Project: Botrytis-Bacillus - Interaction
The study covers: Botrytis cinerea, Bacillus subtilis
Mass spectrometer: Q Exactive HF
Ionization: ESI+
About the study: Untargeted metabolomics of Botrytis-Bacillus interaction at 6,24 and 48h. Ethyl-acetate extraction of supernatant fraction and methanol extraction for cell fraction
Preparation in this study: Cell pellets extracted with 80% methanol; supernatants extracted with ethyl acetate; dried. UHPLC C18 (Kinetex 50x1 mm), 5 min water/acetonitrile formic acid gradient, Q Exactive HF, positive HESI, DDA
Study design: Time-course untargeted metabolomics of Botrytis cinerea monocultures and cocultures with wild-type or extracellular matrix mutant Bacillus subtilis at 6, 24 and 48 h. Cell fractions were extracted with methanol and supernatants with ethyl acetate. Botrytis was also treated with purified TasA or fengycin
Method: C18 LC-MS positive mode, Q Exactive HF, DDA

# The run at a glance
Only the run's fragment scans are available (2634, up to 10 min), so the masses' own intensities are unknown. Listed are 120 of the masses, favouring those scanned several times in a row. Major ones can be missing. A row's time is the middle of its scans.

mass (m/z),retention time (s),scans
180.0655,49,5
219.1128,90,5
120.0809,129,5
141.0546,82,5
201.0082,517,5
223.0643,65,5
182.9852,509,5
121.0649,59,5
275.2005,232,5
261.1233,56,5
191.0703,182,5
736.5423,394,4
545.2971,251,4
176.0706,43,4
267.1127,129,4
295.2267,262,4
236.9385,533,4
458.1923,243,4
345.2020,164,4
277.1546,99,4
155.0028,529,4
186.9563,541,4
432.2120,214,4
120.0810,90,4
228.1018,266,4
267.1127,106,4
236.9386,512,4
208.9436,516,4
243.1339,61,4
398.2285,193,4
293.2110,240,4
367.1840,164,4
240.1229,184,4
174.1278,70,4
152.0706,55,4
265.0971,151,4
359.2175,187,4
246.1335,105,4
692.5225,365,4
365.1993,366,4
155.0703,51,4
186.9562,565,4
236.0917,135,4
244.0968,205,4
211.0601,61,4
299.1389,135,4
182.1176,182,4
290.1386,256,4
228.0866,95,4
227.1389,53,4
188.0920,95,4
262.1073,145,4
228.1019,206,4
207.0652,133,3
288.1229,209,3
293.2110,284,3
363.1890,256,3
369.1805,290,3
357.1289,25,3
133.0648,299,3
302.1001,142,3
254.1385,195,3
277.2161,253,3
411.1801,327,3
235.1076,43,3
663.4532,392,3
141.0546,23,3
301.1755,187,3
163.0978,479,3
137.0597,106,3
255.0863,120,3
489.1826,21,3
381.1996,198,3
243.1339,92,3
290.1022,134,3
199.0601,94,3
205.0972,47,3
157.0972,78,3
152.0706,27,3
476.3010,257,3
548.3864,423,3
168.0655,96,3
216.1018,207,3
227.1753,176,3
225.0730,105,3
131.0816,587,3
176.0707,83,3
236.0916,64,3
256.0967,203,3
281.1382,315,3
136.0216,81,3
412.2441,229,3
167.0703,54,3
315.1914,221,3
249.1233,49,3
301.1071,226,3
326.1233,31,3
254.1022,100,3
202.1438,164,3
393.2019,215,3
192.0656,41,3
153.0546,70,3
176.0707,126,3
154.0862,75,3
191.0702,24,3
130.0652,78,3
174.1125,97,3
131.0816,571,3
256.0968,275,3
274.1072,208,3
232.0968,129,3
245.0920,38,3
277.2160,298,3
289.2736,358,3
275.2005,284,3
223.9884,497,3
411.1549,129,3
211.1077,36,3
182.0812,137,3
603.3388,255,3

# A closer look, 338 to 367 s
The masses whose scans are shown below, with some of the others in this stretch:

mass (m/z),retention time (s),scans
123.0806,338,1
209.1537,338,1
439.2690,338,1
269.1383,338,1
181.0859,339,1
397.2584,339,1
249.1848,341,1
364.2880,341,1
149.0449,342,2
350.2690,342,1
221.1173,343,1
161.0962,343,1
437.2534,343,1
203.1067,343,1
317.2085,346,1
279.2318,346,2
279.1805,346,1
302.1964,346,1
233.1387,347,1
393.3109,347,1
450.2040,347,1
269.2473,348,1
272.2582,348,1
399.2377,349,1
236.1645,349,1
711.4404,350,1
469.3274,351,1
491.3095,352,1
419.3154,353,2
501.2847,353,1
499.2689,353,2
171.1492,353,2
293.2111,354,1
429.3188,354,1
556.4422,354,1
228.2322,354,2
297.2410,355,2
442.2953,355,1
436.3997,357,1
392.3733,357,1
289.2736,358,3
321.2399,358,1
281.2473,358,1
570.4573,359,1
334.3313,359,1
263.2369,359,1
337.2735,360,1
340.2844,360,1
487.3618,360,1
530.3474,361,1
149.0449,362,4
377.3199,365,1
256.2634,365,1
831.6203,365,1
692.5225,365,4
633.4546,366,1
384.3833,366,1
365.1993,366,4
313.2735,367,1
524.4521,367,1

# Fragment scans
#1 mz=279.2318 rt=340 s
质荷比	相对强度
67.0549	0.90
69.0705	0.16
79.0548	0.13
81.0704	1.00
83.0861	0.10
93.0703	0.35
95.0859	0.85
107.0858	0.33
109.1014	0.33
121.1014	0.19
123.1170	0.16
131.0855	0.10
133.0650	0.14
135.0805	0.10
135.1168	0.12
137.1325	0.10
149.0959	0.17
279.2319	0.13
Ion formula C18H31O2+; adduct and structure open.
Annotated peaks:
- 67.0549 C5H7+
- 69.0705 C5H9+
- 79.0548 C6H7+
- 81.0704 C6H9+
- 83.0861 C6H11+
- 93.0703 C7H9+
- 95.0859 C7H11+
- 107.0858 C8H11+
- 109.1014 C8H13+
- 121.1014 C9H13+
- 123.1170 C9H15+
- 131.0855 C10H11+
- 133.0650 C9H9O+
- 135.0805 C9H11O+
- 135.1168 C10H15+
- 137.1325 C10H17+
- 149.0959 C10H13O+
- 279.2319 C18H31O2+ precursor

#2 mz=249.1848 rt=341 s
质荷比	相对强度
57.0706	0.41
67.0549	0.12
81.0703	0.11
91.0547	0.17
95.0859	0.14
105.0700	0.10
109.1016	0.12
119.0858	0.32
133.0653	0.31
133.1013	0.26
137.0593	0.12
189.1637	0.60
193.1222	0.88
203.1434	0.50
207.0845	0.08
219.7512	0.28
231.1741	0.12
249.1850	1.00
Ion C16H25O2+, likely [M+H]+ of C16H24O2; structure open.
Annotated peaks:
- 57.0706 C4H9+
- 67.0549 C5H7+
- 81.0703 C6H9+
- 91.0547 C7H7+
- 95.0859 C7H11+
- 105.0700 C8H9+
- 109.1016 C8H13+
- 119.0858 C9H11+
- 133.0653 C9H9O+
- 133.1013 C10H13+
- 137.0593 C8H9O2+
- 189.1637 C14H21+
- 193.1222 C12H17O2+
- 203.1434 C14H19O+
- 231.1741 C16H23O+
- 249.1850 C16H25O2+ precursor

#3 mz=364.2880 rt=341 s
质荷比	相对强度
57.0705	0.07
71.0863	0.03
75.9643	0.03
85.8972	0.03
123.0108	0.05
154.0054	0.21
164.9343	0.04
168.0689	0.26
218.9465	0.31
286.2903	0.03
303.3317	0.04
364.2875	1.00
Ion formula probably C19H42NO3S+.

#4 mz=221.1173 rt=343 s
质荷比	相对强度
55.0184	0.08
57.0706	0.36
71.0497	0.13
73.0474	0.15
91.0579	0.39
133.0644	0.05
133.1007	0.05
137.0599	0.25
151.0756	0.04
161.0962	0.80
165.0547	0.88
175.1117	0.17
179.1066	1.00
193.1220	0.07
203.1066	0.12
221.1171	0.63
Ion C13H17O3+, likely [M+H]+ of C13H16O3; structure open.
Annotated peaks:
- 55.0184 C3H3O+
- 57.0706 C4H9+
- 71.0497 C4H7O+
- 133.0644 C9H9O+
- 133.1007 C10H13+
- 137.0599 C8H9O2+
- 151.0756 C9H11O2+
- 161.0962 C11H13O+
- 165.0547 C9H9O3+
- 175.1117 C12H15O+
- 179.1066 C11H15O2+
- 193.1220 C12H17O2+
- 203.1066 C13H15O2+
- 221.1171 C13H17O3+ precursor
Structure candidates for C13H16O3 [M+H]+, most likely first:
- 1-(5-Acetyl-2-hydroxyphenyl)-3-methylbutan-1-one, CC(=O)c1ccc(O)c(C(=O)CC(C)C)c1 (0.10)
- 7-tert-butyl-1-oxaspiro[4.5]deca-6,9-diene-2,8-dione, CC(C)(C)C1=CC2(C=CC1=O)CCC(=O)O2 (0.03)
- not listed (0.87)

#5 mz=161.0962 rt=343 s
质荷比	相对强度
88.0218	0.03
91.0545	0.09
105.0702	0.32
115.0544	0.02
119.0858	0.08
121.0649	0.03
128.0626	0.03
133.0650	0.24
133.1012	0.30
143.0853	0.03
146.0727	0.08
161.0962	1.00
Ion formula C11H13O+; adduct and structure open.
Annotated peaks:
- 91.0545 C7H7+
- 105.0702 C8H9+
- 115.0544 C9H7+
- 119.0858 C9H11+
- 121.0649 C8H9O+
- 128.0626 C10H8+•
- 133.0650 C9H9O+
- 133.1012 C10H13+
- 143.0853 C11H11+
- 146.0727 C10H10O+•
- 161.0962 C11H13O+ precursor

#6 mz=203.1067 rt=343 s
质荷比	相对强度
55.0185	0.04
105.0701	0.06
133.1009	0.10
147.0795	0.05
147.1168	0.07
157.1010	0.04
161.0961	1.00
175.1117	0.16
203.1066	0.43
Elutes with scan 4, and the two masses fit one molecule, C13H16O3, as [M+H]+ there and [M+H-H2O]+ here. The ion is then C13H15O2+.
Annotated peaks:
- 55.0185 C3H3O+
- 105.0701 C8H9+
- 133.1009 C10H13+
- 147.1168 C11H15+
- 157.1010 C12H13+
- 161.0961 C11H13O+
- 175.1117 C12H15O+
- 203.1066 C13H15O2+ precursor

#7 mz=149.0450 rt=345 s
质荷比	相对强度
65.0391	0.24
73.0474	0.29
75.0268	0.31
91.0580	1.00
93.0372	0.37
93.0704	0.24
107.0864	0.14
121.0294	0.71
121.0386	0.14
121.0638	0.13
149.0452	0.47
No confident formula. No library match.

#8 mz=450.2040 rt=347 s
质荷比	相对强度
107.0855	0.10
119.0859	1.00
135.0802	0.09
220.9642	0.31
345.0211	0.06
Small ions: 119.0859 C9H11+, 107.0855 C8H11+. No confident formula. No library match.

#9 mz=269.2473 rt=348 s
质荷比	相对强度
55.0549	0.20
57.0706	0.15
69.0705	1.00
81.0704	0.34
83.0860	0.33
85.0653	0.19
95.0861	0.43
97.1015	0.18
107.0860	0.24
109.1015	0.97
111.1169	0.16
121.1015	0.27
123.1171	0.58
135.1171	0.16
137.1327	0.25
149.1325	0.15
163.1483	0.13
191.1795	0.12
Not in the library, but it fragments like FA 16:1 offset by +14.0157 = +CH2. So [M+H]+ of C17H32O2. Probably one more CH2 (methylated form or homolog); the site is not known. The formula is firmer than the structure.
Annotated peaks:
- 55.0549 C4H7+
- 57.0706 C4H9+
- 69.0705 C5H9+
- 81.0704 C6H9+
- 83.0860 C6H11+
- 85.0653 C5H9O+
- 95.0861 C7H11+
- 97.1015 C7H13+
- 107.0860 C8H11+
- 109.1015 C8H13+
- 111.1169 C8H15+
- 121.1015 C9H13+
- 123.1171 C9H15+
- 135.1171 C10H15+
- 137.1327 C10H17+
- 191.1795 C14H23+

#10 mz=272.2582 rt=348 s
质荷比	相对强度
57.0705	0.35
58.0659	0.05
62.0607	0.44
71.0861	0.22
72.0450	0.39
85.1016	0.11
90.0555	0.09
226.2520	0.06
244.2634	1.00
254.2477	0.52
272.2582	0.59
Fragments are those of a N-acylethanolamine. Mass fits NAE 14:0, C16H33NO2, as [M+H]+. The spectrum gives chain length, not branching or attachment site.
Annotated peaks:
- 57.0705 C4H9+
- 58.0659 C3H8N+
- 62.0607 C2H8NO+
- 71.0861 C5H11+
- 72.0450 C3H6NO+
- 85.1016 C6H13+
- 90.0555 C3H8NO2+
- 244.2634 C15H34NO+
- 254.2477 C16H32NO+
- 272.2582 C16H34NO2+ precursor

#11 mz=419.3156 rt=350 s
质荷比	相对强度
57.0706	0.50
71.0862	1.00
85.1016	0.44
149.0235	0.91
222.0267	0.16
Ion C26H43O4+, likely [M+H]+ of C26H42O4; structure open.
Annotated peaks:
- 57.0706 C4H9+
- 71.0862 C5H11+
- 85.1016 C6H13+
- 149.0235 C8H5O3+

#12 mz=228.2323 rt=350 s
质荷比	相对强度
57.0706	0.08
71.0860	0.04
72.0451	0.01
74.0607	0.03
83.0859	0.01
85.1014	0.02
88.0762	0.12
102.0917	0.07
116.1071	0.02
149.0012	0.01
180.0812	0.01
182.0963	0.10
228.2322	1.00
[M+H]+ of C14H29NO; probably Tetradecanamide, CCCCCCCCCCCCCC(N)=O or a near isomer.
Annotated peaks:
- 57.0706 C4H9+
- 71.0860 C5H11+
- 72.0451 C3H6NO+
- 74.0607 C3H8NO+
- 83.0859 C6H11+
- 85.1014 C6H13+
- 88.0762 C4H10NO+
- 102.0917 C5H12NO+
- 116.1071 C6H14NO+
- 228.2322 C14H30NO+ precursor

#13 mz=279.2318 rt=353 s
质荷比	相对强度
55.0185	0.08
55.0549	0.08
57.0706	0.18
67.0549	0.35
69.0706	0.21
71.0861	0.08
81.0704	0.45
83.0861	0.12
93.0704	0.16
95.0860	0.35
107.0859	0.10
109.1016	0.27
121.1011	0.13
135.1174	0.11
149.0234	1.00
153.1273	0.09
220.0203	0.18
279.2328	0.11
Ion formula C18H31O2+; adduct and structure open. Likely class: Fatty Acyls.
Annotated peaks:
- 55.0185 C3H3O+
- 55.0549 C4H7+
- 57.0706 C4H9+
- 67.0549 C5H7+
- 69.0706 C5H9+
- 71.0861 C5H11+
- 81.0704 C6H9+
- 83.0861 C6H11+
- 93.0704 C7H9+
- 95.0860 C7H11+
- 107.0859 C8H11+
- 109.1016 C8H13+
- 121.1011 C9H13+
- 135.1174 C10H15+
- 153.1273 C10H17O+
- 279.2328 C18H31O2+ precursor

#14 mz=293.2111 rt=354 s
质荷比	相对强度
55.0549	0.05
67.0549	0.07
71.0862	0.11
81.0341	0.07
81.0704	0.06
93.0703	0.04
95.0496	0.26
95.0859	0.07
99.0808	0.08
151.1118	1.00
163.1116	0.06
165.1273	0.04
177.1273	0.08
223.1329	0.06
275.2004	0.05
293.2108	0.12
Ion formula C18H29O3+; adduct and structure open.
Annotated peaks:
- 55.0549 C4H7+
- 67.0549 C5H7+
- 71.0862 C5H11+
- 81.0341 C5H5O+
- 81.0704 C6H9+
- 93.0703 C7H9+
- 95.0496 C6H7O+
- 95.0859 C7H11+
- 99.0808 C6H11O+
- 151.1118 C10H15O+
- 163.1116 C11H15O+
- 165.1273 C11H17O+
- 177.1273 C12H17O+
- 223.1329 C13H19O3+
- 275.2004 C18H27O2+
- 293.2108 C18H29O3+ precursor

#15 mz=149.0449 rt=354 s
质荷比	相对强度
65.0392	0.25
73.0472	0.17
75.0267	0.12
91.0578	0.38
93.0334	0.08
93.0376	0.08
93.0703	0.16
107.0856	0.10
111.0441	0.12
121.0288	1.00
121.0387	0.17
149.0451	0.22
Small ions: 111.0441 C6H7O2+. No confident formula. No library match.

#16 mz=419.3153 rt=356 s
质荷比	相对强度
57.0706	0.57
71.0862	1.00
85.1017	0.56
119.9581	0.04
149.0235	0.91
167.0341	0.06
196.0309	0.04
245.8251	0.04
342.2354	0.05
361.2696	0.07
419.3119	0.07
Ion C26H43O4+, likely [M+H]+ of C26H42O4; structure open.
Annotated peaks:
- 57.0706 C4H9+
- 71.0862 C5H11+
- 85.1017 C6H13+
- 149.0235 C8H5O3+
- 167.0341 C8H7O4+
- 419.3119 C26H43O4+ precursor

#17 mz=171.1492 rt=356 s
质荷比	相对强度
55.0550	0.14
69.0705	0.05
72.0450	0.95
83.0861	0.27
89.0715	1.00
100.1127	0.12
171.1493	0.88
Ion C9H19N2O+, likely [M+H]+ of C9H18N2O; structure open.
Annotated peaks:
- 55.0550 C4H7+
- 69.0705 C5H9+
- 72.0450 C3H6NO+
- 83.0861 C6H11+
- 89.0715 C3H9N2O+
- 100.1127 C6H14N+
- 171.1493 C9H19N2O+ precursor
Structure candidates for C9H18N2O [M+H]+, most likely first:
- 3-Cyclohexyl-1,1-dimethylurea, CN(C)C(=O)NC1CCCCC1 (0.28)
- not listed (0.72)

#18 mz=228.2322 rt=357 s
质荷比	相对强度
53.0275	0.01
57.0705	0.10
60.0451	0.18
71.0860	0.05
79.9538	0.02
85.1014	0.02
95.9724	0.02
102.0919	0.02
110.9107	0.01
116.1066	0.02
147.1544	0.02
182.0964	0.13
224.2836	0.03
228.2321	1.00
Ion C14H30NO+, likely [M+H]+ of C14H29NO; structure open.
Annotated peaks:
- 57.0705 C4H9+
- 60.0451 C2H6NO+
- 71.0860 C5H11+
- 85.1014 C6H13+
- 102.0919 C5H12NO+
- 116.1066 C6H14NO+
- 228.2321 C14H30NO+ precursor
Structure candidates for C14H29NO [M+H]+, most likely first:
- N-dodecylacetamide, CCCCCCCCCCCCNC(C)=O (0.38)
- not listed (0.62)

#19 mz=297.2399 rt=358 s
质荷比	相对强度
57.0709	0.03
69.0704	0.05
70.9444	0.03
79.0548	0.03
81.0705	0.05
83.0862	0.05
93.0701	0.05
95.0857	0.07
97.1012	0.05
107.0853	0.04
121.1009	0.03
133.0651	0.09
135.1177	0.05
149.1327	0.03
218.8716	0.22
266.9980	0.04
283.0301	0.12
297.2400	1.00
Ion formula C16H34NaO3+; adduct and structure open. This ion alone may not settle the call.

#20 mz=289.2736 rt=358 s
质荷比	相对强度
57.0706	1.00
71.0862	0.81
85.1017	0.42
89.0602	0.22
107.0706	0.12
Ion C17H37O3+, likely [M+H]+ of C17H36O3; structure open.
Annotated peaks:
- 57.0706 C4H9+
- 71.0862 C5H11+
- 85.1017 C6H13+
- 107.0706 C4H11O3+
Structure candidates for C17H36O3 [M+H]+, most likely first:
- 2-(2-tridecoxyethoxy)ethanol, CCCCCCCCCCCCCOCCOCCO (0.27)
- not listed (0.73)

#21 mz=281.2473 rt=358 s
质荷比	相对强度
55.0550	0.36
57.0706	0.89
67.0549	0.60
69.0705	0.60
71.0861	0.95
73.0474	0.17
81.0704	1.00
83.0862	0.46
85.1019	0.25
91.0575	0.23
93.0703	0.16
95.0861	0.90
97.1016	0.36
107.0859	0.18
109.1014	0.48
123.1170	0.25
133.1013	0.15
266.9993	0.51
Ion formula C18H33O2+; adduct and structure open. Likely class: Fatty Acyls.
Annotated peaks:
- 55.0550 C4H7+
- 57.0706 C4H9+
- 67.0549 C5H7+
- 69.0705 C5H9+
- 71.0861 C5H11+
- 81.0704 C6H9+
- 83.0862 C6H11+
- 85.1019 C6H13+
- 93.0703 C7H9+
- 95.0861 C7H11+
- 97.1016 C7H13+
- 107.0859 C8H11+
- 109.1014 C8H13+
- 123.1170 C9H15+
- 133.1013 C10H13+

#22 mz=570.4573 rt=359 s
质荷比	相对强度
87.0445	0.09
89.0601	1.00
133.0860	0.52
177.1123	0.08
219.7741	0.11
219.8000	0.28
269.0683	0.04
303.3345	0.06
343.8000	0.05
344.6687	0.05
Ion C29H64NO9+, likely [M+NH4]+ of C29H60O9; structure open. Likely class: Organooxygen compounds.
Annotated peaks:
- 87.0445 C4H7O2+
- 89.0601 C4H9O2+
- 133.0860 C6H13O3+
- 177.1123 C8H17O4+
Structure candidates for C29H60O9 [M+NH4]+, most likely first:
- CCCCCCCCCCCC(C)OCCOCCOCCOCCOCCOCCOCCOCCO (0.26)
- CCCCCCCCCCCCCOCCOCCOCCOCCOCCOCCOCCOCCO (0.14)
- CCCCCCCCCCC(CC)OCCOCCOCCOCCOCCOCCOCCOCCO (in silico) (0.04)
- CCCCCCC(CCCCCC)OCCOCCOCCOCCOCCOCCOCCOCCO (in silico) (0.03)
- not listed (0.53)

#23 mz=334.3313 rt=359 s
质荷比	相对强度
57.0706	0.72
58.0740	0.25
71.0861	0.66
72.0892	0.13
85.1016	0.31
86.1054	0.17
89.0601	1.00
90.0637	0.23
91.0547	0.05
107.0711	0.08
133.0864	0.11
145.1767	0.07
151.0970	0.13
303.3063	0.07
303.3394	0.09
Tentatively 2-(2-pentadecoxyethoxy)ethanol, CCCCCCCCCCCCCCCOCCOCCO or a related isomer (C19H40O3, [M+NH4]+).
Annotated peaks:
- 57.0706 C4H9+
- 71.0861 C5H11+
- 85.1016 C6H13+
- 107.0711 C4H11O3+

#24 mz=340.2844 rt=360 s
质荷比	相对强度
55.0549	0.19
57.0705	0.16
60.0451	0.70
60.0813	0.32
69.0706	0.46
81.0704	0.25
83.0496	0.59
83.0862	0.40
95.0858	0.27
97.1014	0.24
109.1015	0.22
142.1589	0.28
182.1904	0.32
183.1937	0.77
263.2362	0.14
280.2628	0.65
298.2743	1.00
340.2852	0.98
Ion formula C20H38NO3+; adduct and structure open.
Annotated peaks:
- 55.0549 C4H7+
- 57.0705 C4H9+
- 60.0451 C2H6NO+
- 60.0813 C3H10N+
- 69.0706 C5H9+
- 81.0704 C6H9+
- 83.0496 C5H7O+
- 83.0862 C6H11+
- 95.0858 C7H11+
- 97.1014 C7H13+
- 109.1015 C8H13+
- 142.1589 C9H20N+
- 182.1904 C12H24N+
- 298.2743 C18H36NO2+
- 340.2852 C20H38NO3+ precursor

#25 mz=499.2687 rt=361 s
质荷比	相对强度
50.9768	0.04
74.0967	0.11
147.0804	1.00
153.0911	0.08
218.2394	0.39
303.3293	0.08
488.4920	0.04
Small ions: 147.0804 C10H11O+, 74.0967 C4H12N+. No confident formula. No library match.

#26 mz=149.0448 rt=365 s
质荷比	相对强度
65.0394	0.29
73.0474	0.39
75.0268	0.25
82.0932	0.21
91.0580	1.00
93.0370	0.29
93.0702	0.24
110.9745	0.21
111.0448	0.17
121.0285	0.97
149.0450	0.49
Small ions: 111.0448 C6H7O2+. No confident formula. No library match.

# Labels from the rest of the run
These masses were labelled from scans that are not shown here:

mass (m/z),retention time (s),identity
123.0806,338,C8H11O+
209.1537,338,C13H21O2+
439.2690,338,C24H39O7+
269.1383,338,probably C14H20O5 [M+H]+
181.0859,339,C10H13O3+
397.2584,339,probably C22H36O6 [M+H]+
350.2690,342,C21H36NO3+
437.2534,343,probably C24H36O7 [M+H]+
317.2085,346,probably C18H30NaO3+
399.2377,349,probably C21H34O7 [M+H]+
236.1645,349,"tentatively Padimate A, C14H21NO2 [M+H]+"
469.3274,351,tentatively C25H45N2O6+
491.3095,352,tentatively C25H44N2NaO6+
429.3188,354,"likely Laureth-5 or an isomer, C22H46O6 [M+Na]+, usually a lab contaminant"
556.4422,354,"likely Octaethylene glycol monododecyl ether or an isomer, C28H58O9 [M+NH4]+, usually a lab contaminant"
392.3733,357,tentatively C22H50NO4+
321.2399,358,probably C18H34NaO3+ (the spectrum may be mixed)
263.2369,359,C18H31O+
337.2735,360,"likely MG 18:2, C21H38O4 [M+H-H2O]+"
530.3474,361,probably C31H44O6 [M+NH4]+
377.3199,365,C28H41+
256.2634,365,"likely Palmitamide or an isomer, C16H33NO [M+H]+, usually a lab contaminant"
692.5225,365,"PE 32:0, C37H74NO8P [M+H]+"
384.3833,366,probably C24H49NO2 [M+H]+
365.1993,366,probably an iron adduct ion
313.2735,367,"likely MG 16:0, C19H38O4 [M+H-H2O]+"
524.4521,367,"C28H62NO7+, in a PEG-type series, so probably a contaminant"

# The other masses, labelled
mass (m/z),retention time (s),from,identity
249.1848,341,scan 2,probably C16H24O2 [M+H]+
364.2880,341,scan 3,tentatively C19H42NO3S+
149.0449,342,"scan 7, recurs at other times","not assigned (perhaps background, or a peak's tail)"
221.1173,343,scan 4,probably C13H16O3 [M+H]+
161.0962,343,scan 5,C11H13O+
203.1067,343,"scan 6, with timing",probably [M+H-H2O]+ of the molecule that gives 221.1173 (C13H16O3)
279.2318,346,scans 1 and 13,C18H31O2+
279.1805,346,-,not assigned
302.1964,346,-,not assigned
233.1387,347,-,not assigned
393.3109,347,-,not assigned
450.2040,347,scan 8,not assigned
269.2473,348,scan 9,probably C17H32O2 [M+H]+
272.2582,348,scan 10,"NAE 14:0, C16H33NO2 [M+H]+"
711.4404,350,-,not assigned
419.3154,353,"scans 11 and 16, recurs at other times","probably C26H42O4 [M+H]+ (perhaps background, or a peak's tail)"
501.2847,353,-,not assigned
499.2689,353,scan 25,not assigned
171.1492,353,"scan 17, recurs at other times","probably C9H18N2O [M+H]+ (perhaps background, or a peak's tail)"
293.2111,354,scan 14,C18H29O3+
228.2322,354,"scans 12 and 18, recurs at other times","likely Tetradecanamide or an isomer, C14H29NO [M+H]+, usually a lab contaminant (perhaps background, or a peak's tail)"
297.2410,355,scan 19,probably C16H34NaO3+
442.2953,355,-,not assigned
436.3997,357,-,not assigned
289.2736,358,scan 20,probably C17H36O3 [M+H]+
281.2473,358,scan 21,C18H33O2+
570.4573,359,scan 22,probably C29H60O9 [M+NH4]+
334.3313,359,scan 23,"tentatively 2-(2-pentadecoxyethoxy)ethanol or an isomer, C19H40O3 [M+NH4]+, usually a lab contaminant"
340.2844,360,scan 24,C20H38NO3+
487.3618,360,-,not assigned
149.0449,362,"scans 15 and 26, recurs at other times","not assigned (perhaps background, or a peak's tail)"
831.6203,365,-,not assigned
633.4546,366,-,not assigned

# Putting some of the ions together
- At 343 s, 2 masses probably come from one molecule, C13H16O3: 221.1173 [M+H]+ and 203.1067 [M+H-H2O]+.